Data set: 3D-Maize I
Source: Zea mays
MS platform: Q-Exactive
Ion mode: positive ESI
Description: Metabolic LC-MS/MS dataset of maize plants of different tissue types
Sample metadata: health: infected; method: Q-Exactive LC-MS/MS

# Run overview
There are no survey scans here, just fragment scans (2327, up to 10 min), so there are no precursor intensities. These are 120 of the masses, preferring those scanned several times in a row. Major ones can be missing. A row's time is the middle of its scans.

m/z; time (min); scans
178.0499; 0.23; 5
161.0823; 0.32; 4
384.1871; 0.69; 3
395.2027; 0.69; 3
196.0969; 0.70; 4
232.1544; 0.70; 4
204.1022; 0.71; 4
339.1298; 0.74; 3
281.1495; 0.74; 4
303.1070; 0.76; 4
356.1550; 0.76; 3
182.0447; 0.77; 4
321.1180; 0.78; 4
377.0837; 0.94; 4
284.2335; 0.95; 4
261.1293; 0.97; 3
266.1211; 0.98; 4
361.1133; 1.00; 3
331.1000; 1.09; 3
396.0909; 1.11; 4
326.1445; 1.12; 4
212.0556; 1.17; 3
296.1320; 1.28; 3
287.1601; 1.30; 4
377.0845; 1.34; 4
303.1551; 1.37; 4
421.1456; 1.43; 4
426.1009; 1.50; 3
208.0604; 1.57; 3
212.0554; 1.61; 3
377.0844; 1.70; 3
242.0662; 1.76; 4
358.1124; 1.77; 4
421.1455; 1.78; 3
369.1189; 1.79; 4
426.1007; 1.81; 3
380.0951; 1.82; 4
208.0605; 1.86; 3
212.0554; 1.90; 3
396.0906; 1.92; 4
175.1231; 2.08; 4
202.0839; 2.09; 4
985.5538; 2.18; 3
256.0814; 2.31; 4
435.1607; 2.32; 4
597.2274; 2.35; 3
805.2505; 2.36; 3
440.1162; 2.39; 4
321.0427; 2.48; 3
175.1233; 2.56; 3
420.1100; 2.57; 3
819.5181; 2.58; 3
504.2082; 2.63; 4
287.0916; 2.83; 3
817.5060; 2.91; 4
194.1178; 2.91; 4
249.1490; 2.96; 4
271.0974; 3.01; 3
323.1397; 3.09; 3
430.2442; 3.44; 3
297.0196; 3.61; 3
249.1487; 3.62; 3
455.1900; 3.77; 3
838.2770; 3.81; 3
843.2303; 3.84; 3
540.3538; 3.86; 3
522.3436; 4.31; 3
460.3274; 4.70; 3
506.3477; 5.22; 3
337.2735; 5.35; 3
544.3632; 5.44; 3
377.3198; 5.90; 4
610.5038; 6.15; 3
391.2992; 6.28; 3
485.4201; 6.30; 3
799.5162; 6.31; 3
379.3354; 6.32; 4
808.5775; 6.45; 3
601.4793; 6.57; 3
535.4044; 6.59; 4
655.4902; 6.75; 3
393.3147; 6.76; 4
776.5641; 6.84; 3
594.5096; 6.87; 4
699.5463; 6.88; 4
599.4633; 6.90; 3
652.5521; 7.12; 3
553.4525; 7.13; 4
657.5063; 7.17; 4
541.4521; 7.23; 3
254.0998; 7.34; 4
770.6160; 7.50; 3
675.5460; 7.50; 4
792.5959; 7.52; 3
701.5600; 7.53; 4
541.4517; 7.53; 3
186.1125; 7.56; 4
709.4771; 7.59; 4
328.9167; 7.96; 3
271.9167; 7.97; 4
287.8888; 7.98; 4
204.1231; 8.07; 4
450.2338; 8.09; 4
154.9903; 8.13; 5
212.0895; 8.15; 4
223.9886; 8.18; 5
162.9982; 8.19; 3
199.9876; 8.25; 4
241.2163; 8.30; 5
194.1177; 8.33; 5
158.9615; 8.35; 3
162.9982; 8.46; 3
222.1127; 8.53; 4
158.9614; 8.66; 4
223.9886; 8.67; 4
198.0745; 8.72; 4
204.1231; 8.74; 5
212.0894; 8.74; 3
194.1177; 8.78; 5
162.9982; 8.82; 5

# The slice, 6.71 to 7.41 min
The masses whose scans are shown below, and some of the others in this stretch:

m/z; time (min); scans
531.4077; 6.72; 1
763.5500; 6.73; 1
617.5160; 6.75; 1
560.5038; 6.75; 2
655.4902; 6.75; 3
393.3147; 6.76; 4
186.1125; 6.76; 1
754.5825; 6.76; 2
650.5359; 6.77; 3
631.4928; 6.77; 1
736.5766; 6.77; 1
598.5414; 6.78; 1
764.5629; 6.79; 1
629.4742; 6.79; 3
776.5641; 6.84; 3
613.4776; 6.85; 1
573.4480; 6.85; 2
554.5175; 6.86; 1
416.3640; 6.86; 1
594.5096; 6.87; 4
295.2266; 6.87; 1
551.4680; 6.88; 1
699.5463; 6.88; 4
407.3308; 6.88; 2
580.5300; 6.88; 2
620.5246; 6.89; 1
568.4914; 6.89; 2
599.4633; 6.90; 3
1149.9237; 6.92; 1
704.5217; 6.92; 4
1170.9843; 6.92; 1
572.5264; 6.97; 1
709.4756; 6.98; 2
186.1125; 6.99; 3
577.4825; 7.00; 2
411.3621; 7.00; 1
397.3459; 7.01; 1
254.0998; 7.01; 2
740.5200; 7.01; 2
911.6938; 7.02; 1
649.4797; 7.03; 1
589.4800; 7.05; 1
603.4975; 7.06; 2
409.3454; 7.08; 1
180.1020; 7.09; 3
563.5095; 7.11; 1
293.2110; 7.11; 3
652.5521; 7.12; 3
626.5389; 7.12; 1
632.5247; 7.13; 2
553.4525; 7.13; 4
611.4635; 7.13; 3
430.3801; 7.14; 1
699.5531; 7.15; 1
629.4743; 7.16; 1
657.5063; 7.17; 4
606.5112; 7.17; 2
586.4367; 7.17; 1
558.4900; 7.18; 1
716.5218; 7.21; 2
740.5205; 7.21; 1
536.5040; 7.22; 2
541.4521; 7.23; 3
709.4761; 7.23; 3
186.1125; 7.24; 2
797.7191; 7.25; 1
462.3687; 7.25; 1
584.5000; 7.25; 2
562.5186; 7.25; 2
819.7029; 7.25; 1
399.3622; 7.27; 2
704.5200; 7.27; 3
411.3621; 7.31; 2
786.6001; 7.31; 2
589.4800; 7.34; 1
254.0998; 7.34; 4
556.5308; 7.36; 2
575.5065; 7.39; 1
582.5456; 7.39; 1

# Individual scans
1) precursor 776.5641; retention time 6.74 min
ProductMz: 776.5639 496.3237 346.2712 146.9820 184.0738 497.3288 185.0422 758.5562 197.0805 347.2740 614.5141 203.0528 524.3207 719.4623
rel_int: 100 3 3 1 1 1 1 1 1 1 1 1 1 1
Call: Best ion formula, uncertain: C43H79NNaO9+.
Annotated peaks: 185.0422: C6H10NaO5+; 197.0805: C10H13O4+; 203.0528: C6H12NaO6+; 346.2712: C20H37NNaO2+; 496.3237: C25H47NNaO7+; 614.5141: C37H69NNaO4+ (loss of C6H10O5); 758.5562: C43H77NNaO8+ (loss of H2O); 776.5639: C43H79NNaO9+ (precursor)

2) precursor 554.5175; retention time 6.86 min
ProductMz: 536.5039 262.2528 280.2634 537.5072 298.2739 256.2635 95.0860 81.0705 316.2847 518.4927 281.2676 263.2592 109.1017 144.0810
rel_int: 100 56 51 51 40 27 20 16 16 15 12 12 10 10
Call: Ion C34H68NO4+, likely [M+H]+ of C34H67NO4; structure open.
Annotated peaks: 81.0705: C6H9+; 95.0860: C7H11+; 109.1017: C8H13+; 144.0810: C10H10N+; 256.2635: C16H34NO+; 262.2528: C18H32N+; 280.2634: C18H34NO+; 298.2739: C18H36NO2+; 316.2847: C18H38NO3+; 518.4927: C34H64NO2+ (loss of 2 H2O); 536.5039: C34H66NO3+ (loss of H2O)

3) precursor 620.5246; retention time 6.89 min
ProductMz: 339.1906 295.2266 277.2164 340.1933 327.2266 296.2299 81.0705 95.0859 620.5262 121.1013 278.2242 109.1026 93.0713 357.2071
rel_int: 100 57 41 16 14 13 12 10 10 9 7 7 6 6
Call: Small ions: 121.1013 C9H13+, 95.0859 C7H11+, 81.0705 C6H9+.

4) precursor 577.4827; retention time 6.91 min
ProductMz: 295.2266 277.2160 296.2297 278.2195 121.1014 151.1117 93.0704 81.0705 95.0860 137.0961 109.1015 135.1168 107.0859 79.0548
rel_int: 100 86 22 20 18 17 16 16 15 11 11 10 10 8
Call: Composition C36H65O5+; not identified further. Another ion of the same compound would help confirm this.
Annotated peaks: 79.0548: C6H7+; 81.0705: C6H9+; 93.0704: C7H9+; 95.0860: C7H11+; 107.0859: C8H11+; 109.1015: C8H13+; 121.1014: C9H13+; 135.1168: C10H15+; 137.0961: C9H13O+; 151.1117: C10H15O+; 277.2160: C18H29O2+; 295.2266: C18H31O3+

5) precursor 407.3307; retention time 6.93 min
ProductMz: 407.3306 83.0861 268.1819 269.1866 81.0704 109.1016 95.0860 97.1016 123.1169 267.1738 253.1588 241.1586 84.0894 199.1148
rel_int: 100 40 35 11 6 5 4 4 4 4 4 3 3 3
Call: Best ion formula, uncertain: C29H43O+.
Annotated peaks: 81.0704: C6H9+; 83.0861: C6H11+; 95.0860: C7H11+; 97.1016: C7H13+; 109.1016: C8H13+; 123.1169: C9H15+; 241.1586: C17H21O+ (loss of C12H22); 253.1588: C18H21O+ (loss of C11H22); 267.1738: C19H23O+ (loss of C10H20); 268.1819: C19H24O+•; 407.3306: C29H43O+ (precursor)
Candidates for C29H42O [M+H]+, with the chance of each: CCC(C=CC(C)C1CCC2C3=C(CCC21C)C1(C)CCC(=O)C=C1C=C3)C(C)C: 37%; CC(=CC(C)C1CCC2=C3C=CC4=CC(=O)CCC4(C)C3CCC21C)C(C)C(C)C: 14%; other: 49%

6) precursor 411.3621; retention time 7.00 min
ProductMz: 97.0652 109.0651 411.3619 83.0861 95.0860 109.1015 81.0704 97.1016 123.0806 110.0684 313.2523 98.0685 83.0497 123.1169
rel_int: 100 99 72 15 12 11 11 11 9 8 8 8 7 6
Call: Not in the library, but it fragments like Brassicasterol (CC(C)C(C)C=CC(C)C1CCC2C3CC=C4CC(O)CCC4(C)C3CCC12C) offset by +12.0000 = +C. So [M+H]+ of C29H46O. The link is tentative.
Annotated peaks: 81.0704: C6H9+; 83.0497: C5H7O+; 83.0861: C6H11+; 95.0860: C7H11+; 97.0652: C6H9O+; 97.1016: C7H13+; 109.0651: C7H9O+; 109.1015: C8H13+; 123.0806: C8H11O+; 123.1169: C9H15+; 411.3619: C29H47O+ (precursor)

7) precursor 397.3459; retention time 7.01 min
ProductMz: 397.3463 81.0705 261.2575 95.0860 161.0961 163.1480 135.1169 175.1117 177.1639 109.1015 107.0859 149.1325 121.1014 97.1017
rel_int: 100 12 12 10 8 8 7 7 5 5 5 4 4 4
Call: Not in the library, but it fragments like Cholest-4,6-Dien-3-One (CC(C)CCCC(C)C1CCC2C3C=CC4=CC(=O)CCC4(C)C3CCC12C) offset by +14.0157 = +CH2. Likely C28H44O, observed as [M+H]+. Suggests one more CH2 (methylated form or homolog). Treat the relationship as a lead only.
Annotated peaks: 81.0705: C6H9+; 95.0860: C7H11+; 97.1017: C7H13+; 107.0859: C8H11+; 109.1015: C8H13+; 121.1014: C9H13+; 135.1169: C10H15+; 149.1325: C11H17+; 161.0961: C11H13O+; 163.1480: C12H19+; 175.1117: C12H15O+; 177.1639: C13H21+; 261.2575: C19H33+ (loss of C9H12O); 397.3463: C28H45O+ (precursor)

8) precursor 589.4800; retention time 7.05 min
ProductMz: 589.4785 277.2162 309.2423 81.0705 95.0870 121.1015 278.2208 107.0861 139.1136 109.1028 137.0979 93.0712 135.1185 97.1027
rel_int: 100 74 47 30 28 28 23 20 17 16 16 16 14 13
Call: Small ions: 121.1015 C9H13+, 107.0861 C8H11+, 81.0705 C6H9+.

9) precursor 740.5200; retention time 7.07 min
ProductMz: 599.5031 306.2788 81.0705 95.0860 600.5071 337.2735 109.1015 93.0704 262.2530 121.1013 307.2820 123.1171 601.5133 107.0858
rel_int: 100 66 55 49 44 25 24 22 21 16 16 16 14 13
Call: Composition C41H75NO8P+; not identified further.
Annotated peaks: 81.0705: C6H9+; 93.0704: C7H9+; 95.0860: C7H11+; 107.0858: C8H11+; 109.1015: C8H13+; 121.1013: C9H13+; 123.1171: C9H15+; 262.2530: C18H32N+; 306.2788: C20H36NO+; 337.2735: C21H37O3+; 599.5031: C39H67O4+ (loss of C2H8NO4P)

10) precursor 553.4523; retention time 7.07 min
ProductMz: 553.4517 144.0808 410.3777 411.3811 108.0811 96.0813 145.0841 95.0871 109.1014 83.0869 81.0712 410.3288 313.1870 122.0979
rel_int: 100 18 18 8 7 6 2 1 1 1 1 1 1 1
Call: Small ions: 144.0808 C10H10N+, 109.1014 C8H13+, 108.0811 C7H10N+, 96.0813 C6H10N+.

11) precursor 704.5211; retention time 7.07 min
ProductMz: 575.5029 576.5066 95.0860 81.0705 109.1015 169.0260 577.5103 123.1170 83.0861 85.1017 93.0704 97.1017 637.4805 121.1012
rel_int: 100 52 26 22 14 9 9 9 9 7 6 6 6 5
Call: Composition C38H75NO8P+; not identified further. Likely class: Glycerophospholipids.
Annotated peaks: 81.0705: C6H9+; 83.0861: C6H11+; 85.1017: C6H13+; 93.0704: C7H9+; 95.0860: C7H11+; 97.1017: C7H13+; 109.1015: C8H13+; 121.1012: C9H13+; 123.1170: C9H15+; 169.0260: C4H10O5P+; 575.5029: C37H67O4+; 637.4805: C34H70O8P+ (loss of C4H5N)

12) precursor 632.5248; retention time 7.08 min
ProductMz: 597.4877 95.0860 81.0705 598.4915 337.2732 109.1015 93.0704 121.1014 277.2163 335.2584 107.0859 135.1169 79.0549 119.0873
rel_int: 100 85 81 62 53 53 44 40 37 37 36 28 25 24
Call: Fragments are those of a diacylglycerol. Mass fits DG 18:2_18:3, C39H66O5, as [M+NH4]+.
Annotated peaks: 79.0549: C6H7+; 81.0705: C6H9+; 93.0704: C7H9+; 95.0860: C7H11+; 107.0859: C8H11+; 109.1015: C8H13+; 121.1014: C9H13+; 135.1169: C10H15+; 277.2163: C18H29O2+; 335.2584: C21H35O3+; 337.2732: C21H37O3+; 597.4877: C39H65O4+ (loss of H2O + NH3)

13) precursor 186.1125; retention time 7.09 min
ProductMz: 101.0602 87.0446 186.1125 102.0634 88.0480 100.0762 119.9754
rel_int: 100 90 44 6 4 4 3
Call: Composition C9H16NO3+; not identified further.
Annotated peaks: 87.0446: C4H7O2+ (loss of C5H9NO); 100.0762: C5H10NO+ (loss of C4H6O2); 101.0602: C5H9O2+ (loss of C4H7NO); 186.1125: C9H16NO3+ (precursor)

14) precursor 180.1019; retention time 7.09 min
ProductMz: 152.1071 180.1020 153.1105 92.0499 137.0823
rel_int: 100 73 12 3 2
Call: [M+H]+ of C10H13NO2: fusaric acid, CCCCc1ccc(C(=O)O)nc1, or an isomer much like it.
Annotated peaks: 152.1071: C9H14NO+ (loss of CO); 180.1020: C10H14NO2+ (precursor)
Candidates for C10H13NO2 [M+H]+, with the chance of each: fusaric acid, CCCCc1ccc(C(=O)O)nc1: 48%; other: 52%

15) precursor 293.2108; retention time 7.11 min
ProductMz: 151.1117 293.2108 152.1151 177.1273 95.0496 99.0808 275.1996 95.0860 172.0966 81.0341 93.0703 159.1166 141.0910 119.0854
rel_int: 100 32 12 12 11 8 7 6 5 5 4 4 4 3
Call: Composition C18H29O3+; not identified further.
Annotated peaks: 81.0341: C5H5O+; 93.0703: C7H9+; 95.0496: C6H7O+ (loss of C12H22O2); 95.0860: C7H11+ (loss of C11H18O3); 99.0808: C6H11O+ (loss of C12H18O2); 151.1117: C10H15O+ (loss of C8H14O2); 177.1273: C12H17O+ (loss of C6H12O2); 293.2108: C18H29O3+ (precursor)

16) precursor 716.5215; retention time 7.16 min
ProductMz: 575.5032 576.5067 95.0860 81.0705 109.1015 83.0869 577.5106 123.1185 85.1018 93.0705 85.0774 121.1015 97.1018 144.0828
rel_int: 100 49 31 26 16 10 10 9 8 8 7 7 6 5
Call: Lipid: PE 34:2 (C39H74NO8P, [M+H]+).
Annotated peaks: 81.0705: C6H9+; 85.1018: C6H13+; 93.0705: C7H9+; 95.0860: C7H11+; 97.1018: C7H13+; 109.1015: C8H13+; 121.1015: C9H13+; 575.5032: C37H67O4+ (loss of C2H8NO4P)

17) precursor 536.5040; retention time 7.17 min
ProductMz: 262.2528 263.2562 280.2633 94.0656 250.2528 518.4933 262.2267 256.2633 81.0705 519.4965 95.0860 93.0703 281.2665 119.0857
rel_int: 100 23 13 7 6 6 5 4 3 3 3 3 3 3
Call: Ion C34H66NO3+, likely [M+H]+ of C34H65NO3; structure open.
Annotated peaks: 94.0656: C6H8N+; 250.2528: C17H32N+; 262.2528: C18H32N+; 280.2633: C18H34NO+; 518.4933: C34H64NO2+ (loss of H2O)

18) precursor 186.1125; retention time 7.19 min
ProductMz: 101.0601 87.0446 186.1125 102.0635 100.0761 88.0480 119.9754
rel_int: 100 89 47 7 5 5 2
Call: Composition C9H16NO3+; not identified further.
Annotated peaks: 87.0446: C4H7O2+ (loss of C5H9NO); 100.0761: C5H10NO+ (loss of C4H6O2); 101.0601: C5H9O2+ (loss of C4H7NO); 186.1125: C9H16NO3+ (precursor)

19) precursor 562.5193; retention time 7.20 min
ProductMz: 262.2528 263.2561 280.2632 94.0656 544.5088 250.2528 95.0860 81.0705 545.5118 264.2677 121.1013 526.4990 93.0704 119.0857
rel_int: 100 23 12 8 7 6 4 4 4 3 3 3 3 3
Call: Likely the lipid Cer 36:3;O2 (C36H67NO3, [M+H]+).
Annotated peaks: 94.0656: C6H8N+; 250.2528: C17H32N+; 262.2528: C18H32N+; 280.2632: C18H34NO+; 544.5088: C36H66NO2+ (loss of H2O)

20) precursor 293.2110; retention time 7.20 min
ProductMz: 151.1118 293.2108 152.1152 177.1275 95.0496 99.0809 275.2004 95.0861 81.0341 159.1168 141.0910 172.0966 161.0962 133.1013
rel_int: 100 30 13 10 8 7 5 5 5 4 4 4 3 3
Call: Composition C18H29O3+; not identified further.
Annotated peaks: 81.0341: C5H5O+; 95.0496: C6H7O+ (loss of C12H22O2); 95.0861: C7H11+ (loss of C11H18O3); 99.0809: C6H11O+ (loss of C12H18O2); 151.1118: C10H15O+ (loss of C8H14O2); 159.1168: C12H15+ (loss of C6H14O3); 177.1275: C12H17O+ (loss of C6H12O2); 275.2004: C18H27O2+ (loss of H2O); 293.2108: C18H29O3+ (precursor)

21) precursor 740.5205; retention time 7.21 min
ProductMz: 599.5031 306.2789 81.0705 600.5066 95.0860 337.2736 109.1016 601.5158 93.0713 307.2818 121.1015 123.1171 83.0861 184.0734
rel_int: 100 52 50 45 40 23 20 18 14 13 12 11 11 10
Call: Composition C41H75NO8P+; not identified further.
Annotated peaks: 81.0705: C6H9+; 83.0861: C6H11+; 95.0860: C7H11+; 109.1016: C8H13+; 121.1015: C9H13+; 123.1171: C9H15+; 184.0734: C5H15NO4P+; 306.2789: C20H36NO+; 337.2736: C21H37O3+; 599.5031: C39H67O4+ (loss of C2H8NO4P)

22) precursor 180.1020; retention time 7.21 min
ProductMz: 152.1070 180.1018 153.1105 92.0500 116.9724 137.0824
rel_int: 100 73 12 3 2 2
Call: [M+H]+ of C10H13NO2: fusaric acid, CCCCc1ccc(C(=O)O)nc1, or an isomer much like it. Likely class: Pyridines and derivatives.
Annotated peaks: 152.1070: C9H14NO+ (loss of CO); 180.1018: C10H14NO2+ (precursor)
Candidates for C10H13NO2 [M+H]+, with the chance of each: fusaric acid, CCCCc1ccc(C(=O)O)nc1: 48%; other: 52%

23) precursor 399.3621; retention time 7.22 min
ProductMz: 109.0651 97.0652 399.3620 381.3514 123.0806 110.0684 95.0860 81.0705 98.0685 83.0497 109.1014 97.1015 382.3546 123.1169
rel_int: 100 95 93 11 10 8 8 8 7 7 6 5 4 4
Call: Composition C28H47O+; not identified further.
Annotated peaks: 81.0705: C6H9+; 83.0497: C5H7O+; 95.0860: C7H11+; 97.0652: C6H9O+; 97.1015: C7H13+; 109.0651: C7H9O+; 109.1014: C8H13+; 123.0806: C8H11O+; 381.3514: C28H45+ (loss of H2O); 399.3620: C28H47O+ (precursor)

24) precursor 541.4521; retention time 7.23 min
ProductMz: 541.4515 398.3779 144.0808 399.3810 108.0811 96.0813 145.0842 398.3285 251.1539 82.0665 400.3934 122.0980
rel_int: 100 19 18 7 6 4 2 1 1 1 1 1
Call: Small ions: 144.0808 C10H10N+, 108.0811 C7H10N+, 96.0813 C6H10N+.

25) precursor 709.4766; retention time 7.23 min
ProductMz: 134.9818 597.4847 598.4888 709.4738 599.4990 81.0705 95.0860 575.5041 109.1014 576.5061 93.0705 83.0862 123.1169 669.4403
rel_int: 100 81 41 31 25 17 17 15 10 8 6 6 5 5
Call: Ion C38H71NaO8P+, likely [M+Na]+ of C38H71O8P; structure open. Likely class: Glycerophospholipids.
Annotated peaks: 81.0705: C6H9+; 83.0862: C6H11+; 93.0705: C7H9+; 95.0860: C7H11+; 109.1014: C8H13+; 123.1169: C9H15+; 134.9818: CH5NaO4P+; 709.4738: C38H71NaO8P+ (precursor)

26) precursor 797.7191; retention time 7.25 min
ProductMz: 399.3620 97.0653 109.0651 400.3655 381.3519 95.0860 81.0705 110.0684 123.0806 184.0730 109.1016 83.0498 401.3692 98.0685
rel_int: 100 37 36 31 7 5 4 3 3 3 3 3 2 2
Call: The ion at 399.3620 would be the monomer if this is a proton-bound dimer. Small ions: 109.0651 C7H9O+, 97.0653 C6H9O+.

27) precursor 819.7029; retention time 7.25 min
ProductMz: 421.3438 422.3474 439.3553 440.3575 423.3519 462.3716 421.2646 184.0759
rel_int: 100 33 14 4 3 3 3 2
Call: Best ion formula, uncertain: C56H92NaO2+. Another ion of the same compound would help confirm this.
Annotated peaks: 421.3438: C28H46NaO+; 439.3553: C28H48NaO2+

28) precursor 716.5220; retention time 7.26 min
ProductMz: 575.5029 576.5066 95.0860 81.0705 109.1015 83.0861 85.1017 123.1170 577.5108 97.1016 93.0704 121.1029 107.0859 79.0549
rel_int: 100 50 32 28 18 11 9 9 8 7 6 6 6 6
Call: Fragments are those of a phosphatidylethanolamine. Mass fits PE 34:2, C39H74NO8P, as [M+H]+.
Annotated peaks: 79.0549: C6H7+; 81.0705: C6H9+; 83.0861: C6H11+; 85.1017: C6H13+; 93.0704: C7H9+; 95.0860: C7H11+; 97.1016: C7H13+; 107.0859: C8H11+; 109.1015: C8H13+; 123.1170: C9H15+; 575.5029: C37H67O4+ (loss of C2H8NO4P)

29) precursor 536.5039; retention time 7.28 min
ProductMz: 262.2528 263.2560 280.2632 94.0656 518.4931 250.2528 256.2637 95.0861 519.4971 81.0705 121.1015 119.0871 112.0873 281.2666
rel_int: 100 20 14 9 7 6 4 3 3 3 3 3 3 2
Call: Ion C34H66NO3+, likely [M+H]+ of C34H65NO3; structure open. Likely class: Sphingolipids.
Annotated peaks: 94.0656: C6H8N+; 250.2528: C17H32N+; 262.2528: C18H32N+; 280.2632: C18H34NO+; 518.4931: C34H64NO2+ (loss of H2O)

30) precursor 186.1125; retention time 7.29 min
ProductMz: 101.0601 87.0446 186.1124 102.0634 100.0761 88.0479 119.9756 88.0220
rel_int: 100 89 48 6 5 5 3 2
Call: Composition C9H16NO3+; not identified further.
Annotated peaks: 87.0446: C4H7O2+ (loss of C5H9NO); 100.0761: C5H10NO+ (loss of C4H6O2); 101.0601: C5H9O2+ (loss of C4H7NO); 186.1124: C9H16NO3+ (precursor)

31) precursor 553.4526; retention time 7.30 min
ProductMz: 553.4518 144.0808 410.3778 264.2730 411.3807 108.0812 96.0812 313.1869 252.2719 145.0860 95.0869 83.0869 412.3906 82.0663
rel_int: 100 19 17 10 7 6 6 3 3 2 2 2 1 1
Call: Small ions: 144.0808 C10H10N+, 108.0812 C7H10N+, 96.0812 C6H10N+.

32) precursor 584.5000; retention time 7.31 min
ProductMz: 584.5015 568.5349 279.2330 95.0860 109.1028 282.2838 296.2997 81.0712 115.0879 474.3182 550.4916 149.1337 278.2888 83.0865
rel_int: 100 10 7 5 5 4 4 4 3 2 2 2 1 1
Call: Comes out with scan 19, and the two masses fit one molecule, C36H67NO3, as [M+H]+ there and [M+Na]+ here. That would make the ion C36H67NNaO3+.

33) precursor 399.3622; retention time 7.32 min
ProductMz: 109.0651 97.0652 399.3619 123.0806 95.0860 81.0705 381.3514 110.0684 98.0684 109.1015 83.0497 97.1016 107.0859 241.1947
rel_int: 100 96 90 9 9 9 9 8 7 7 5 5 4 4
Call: Tentatively campest-4-en-3-one, CC(C)C(C)CCC(C)C1CCC2C3CCC4=CC(=O)CCC4(C)C3CCC12C (C28H46O, [M+H]+). Likely class: Steroids and steroid derivatives.
Annotated peaks: 81.0705: C6H9+; 83.0497: C5H7O+; 95.0860: C7H11+; 97.0652: C6H9O+; 97.1016: C7H13+; 107.0859: C8H11+; 109.0651: C7H9O+; 109.1015: C8H13+; 123.0806: C8H11O+; 241.1947: C18H25+ (loss of C10H22O); 381.3514: C28H45+ (loss of H2O); 399.3619: C28H47O+ (precursor)
Candidates for C28H46O [M+H]+, with the chance of each: campest-4-en-3-one, CC(C)C(C)CCC(C)C1CCC2C3CCC4=CC(=O)CCC4(C)C3CCC12C: 70%; CCC(C)CCCC(C)C1CCC2C3CCC4=CC(=O)CCC4(C)C3CCC12C: 3%; other: 27%

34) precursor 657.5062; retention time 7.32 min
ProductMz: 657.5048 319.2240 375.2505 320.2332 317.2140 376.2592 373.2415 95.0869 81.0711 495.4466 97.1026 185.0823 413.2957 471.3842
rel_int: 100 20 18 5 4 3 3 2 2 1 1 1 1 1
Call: Best ion formula, uncertain: C39H70NaO6+.
Annotated peaks: 319.2240: C18H32NaO3+; 375.2505: C21H36NaO4+; 471.3842: C31H51O3+; 657.5048: C39H70NaO6+ (precursor)

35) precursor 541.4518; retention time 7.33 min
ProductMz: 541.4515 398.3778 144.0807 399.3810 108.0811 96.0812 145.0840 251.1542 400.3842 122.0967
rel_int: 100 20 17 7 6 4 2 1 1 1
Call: Small ions: 144.0807 C10H10N+, 108.0811 C7H10N+, 96.0812 C6H10N+.

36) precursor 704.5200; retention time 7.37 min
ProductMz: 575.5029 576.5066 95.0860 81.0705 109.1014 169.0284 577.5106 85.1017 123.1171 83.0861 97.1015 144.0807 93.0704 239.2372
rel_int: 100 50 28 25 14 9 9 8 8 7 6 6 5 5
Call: Ion C38H75NO8P+, likely [M+NH4]+ of C38H71O8P; structure open.
Annotated peaks: 81.0705: C6H9+; 83.0861: C6H11+; 85.1017: C6H13+; 93.0704: C7H9+; 95.0860: C7H11+; 97.1015: C7H13+; 109.1014: C8H13+; 123.1171: C9H15+; 239.2372: C16H31O+; 575.5029: C37H67O4+

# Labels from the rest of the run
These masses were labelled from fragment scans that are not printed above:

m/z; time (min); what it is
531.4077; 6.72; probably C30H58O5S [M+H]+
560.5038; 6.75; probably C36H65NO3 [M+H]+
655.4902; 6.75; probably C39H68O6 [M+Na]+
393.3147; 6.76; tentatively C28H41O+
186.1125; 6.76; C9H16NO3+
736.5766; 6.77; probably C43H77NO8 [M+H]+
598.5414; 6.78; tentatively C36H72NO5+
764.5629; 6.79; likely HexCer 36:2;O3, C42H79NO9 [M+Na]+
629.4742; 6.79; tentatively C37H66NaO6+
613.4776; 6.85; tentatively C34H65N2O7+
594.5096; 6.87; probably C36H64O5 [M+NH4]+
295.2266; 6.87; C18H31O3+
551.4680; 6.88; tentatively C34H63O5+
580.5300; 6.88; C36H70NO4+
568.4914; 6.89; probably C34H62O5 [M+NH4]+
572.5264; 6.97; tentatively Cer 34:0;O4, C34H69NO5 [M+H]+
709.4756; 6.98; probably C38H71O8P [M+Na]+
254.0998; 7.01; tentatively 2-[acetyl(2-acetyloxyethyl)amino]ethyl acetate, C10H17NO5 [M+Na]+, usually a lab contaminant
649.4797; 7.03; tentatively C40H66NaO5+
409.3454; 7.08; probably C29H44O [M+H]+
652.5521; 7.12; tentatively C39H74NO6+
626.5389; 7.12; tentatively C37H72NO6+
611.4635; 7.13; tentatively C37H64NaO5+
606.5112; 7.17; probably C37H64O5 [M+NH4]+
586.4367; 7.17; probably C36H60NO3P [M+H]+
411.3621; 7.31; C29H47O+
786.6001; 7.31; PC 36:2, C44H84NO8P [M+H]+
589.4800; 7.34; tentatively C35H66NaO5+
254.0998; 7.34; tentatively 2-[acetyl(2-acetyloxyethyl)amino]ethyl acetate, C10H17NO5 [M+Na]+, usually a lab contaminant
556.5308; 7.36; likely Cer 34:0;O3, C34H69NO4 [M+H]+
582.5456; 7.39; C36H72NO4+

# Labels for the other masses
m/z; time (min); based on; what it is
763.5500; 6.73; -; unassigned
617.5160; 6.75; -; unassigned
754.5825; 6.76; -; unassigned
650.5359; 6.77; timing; probably [M+NH4]+ of the molecule that gives 655.4902 (C39H68O6)
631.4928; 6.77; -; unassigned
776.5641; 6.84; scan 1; tentatively C43H79NNaO9+
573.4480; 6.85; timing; probably [M+Na]+ of the molecule that gives 568.4914 (C34H62O5)
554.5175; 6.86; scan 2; probably C34H67NO4 [M+H]+
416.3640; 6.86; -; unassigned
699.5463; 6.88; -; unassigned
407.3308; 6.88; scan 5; tentatively C29H43O+
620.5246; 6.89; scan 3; unassigned
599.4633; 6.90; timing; probably [M+Na]+ of the molecule that gives 594.5096 (C36H64O5)
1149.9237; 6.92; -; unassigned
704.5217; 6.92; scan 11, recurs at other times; C38H75NO8P+ (perhaps background, or a peak's tail)
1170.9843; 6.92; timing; probably [2M+NH4]+ of the molecule that gives 594.5096 (C36H64O5)
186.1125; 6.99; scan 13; C9H16NO3+
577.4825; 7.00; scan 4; probably C36H65O5+
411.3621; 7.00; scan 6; probably C29H46O [M+H]+
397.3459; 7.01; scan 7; probably C28H44O [M+H]+
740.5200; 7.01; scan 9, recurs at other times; C41H75NO8P+ (perhaps background, or a peak's tail)
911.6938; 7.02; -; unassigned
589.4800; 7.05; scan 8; unassigned
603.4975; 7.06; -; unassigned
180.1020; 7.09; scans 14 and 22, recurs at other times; fusaric acid or an isomer, C10H13NO2 [M+H]+ (perhaps background, or a peak's tail)
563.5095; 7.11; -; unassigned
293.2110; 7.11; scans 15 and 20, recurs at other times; C18H29O3+ (perhaps background, or a peak's tail)
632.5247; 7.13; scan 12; DG 18:2_18:3, C39H66O5 [M+NH4]+
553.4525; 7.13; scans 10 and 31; unassigned
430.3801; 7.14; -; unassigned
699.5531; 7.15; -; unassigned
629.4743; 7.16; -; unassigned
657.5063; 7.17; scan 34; tentatively C39H70NaO6+
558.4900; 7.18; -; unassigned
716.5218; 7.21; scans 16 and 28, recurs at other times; PE 34:2, C39H74NO8P [M+H]+ (perhaps background, or a peak's tail)
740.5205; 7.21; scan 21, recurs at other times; C41H75NO8P+ (perhaps background, or a peak's tail)
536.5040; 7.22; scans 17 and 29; probably C34H65NO3 [M+H]+
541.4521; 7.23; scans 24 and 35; unassigned
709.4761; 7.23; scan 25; probably C38H71O8P [M+Na]+
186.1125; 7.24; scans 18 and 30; C9H16NO3+
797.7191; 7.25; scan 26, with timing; probably [2M+H]+ of the molecule that gives 399.3622 (tentatively campest-4-en-3-one)
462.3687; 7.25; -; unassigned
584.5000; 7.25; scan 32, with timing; probably [M+Na]+ of the molecule that gives 562.5186 (likely Cer 36:3;O2)
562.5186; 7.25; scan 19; likely Cer 36:3;O2, C36H67NO3 [M+H]+
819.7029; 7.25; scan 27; tentatively C56H92NaO2+
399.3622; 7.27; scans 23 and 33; tentatively campest-4-en-3-one, C28H46O [M+H]+
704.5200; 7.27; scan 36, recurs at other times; probably C38H71O8P [M+NH4]+ (perhaps background, or a peak's tail)
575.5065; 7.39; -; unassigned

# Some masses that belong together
- At 6.75 min, 2 masses probably come from one molecule, C39H68O6: 655.4902 [M+Na]+ and 650.5359 [M+NH4]+.
- At 6.87 min, 3 masses probably come from one molecule, C36H64O5: 594.5096 [M+NH4]+, 599.4633 [M+Na]+ and 1170.9843 [2M+NH4]+.
- At 6.89 min, 2 masses probably come from one molecule, C34H62O5: 568.4914 [M+NH4]+ and 573.4480 [M+Na]+.
- At 7.25 min, 2 masses probably come from one molecule, likely Cer 36:3;O2 (C36H67NO3): 562.5186 [M+H]+ and 584.5000 [M+Na]+.
- At 7.27 min, 2 masses probably come from one molecule, tentatively campest-4-en-3-one (C28H46O): 399.3622 [M+H]+ and 797.7191 [2M+H]+.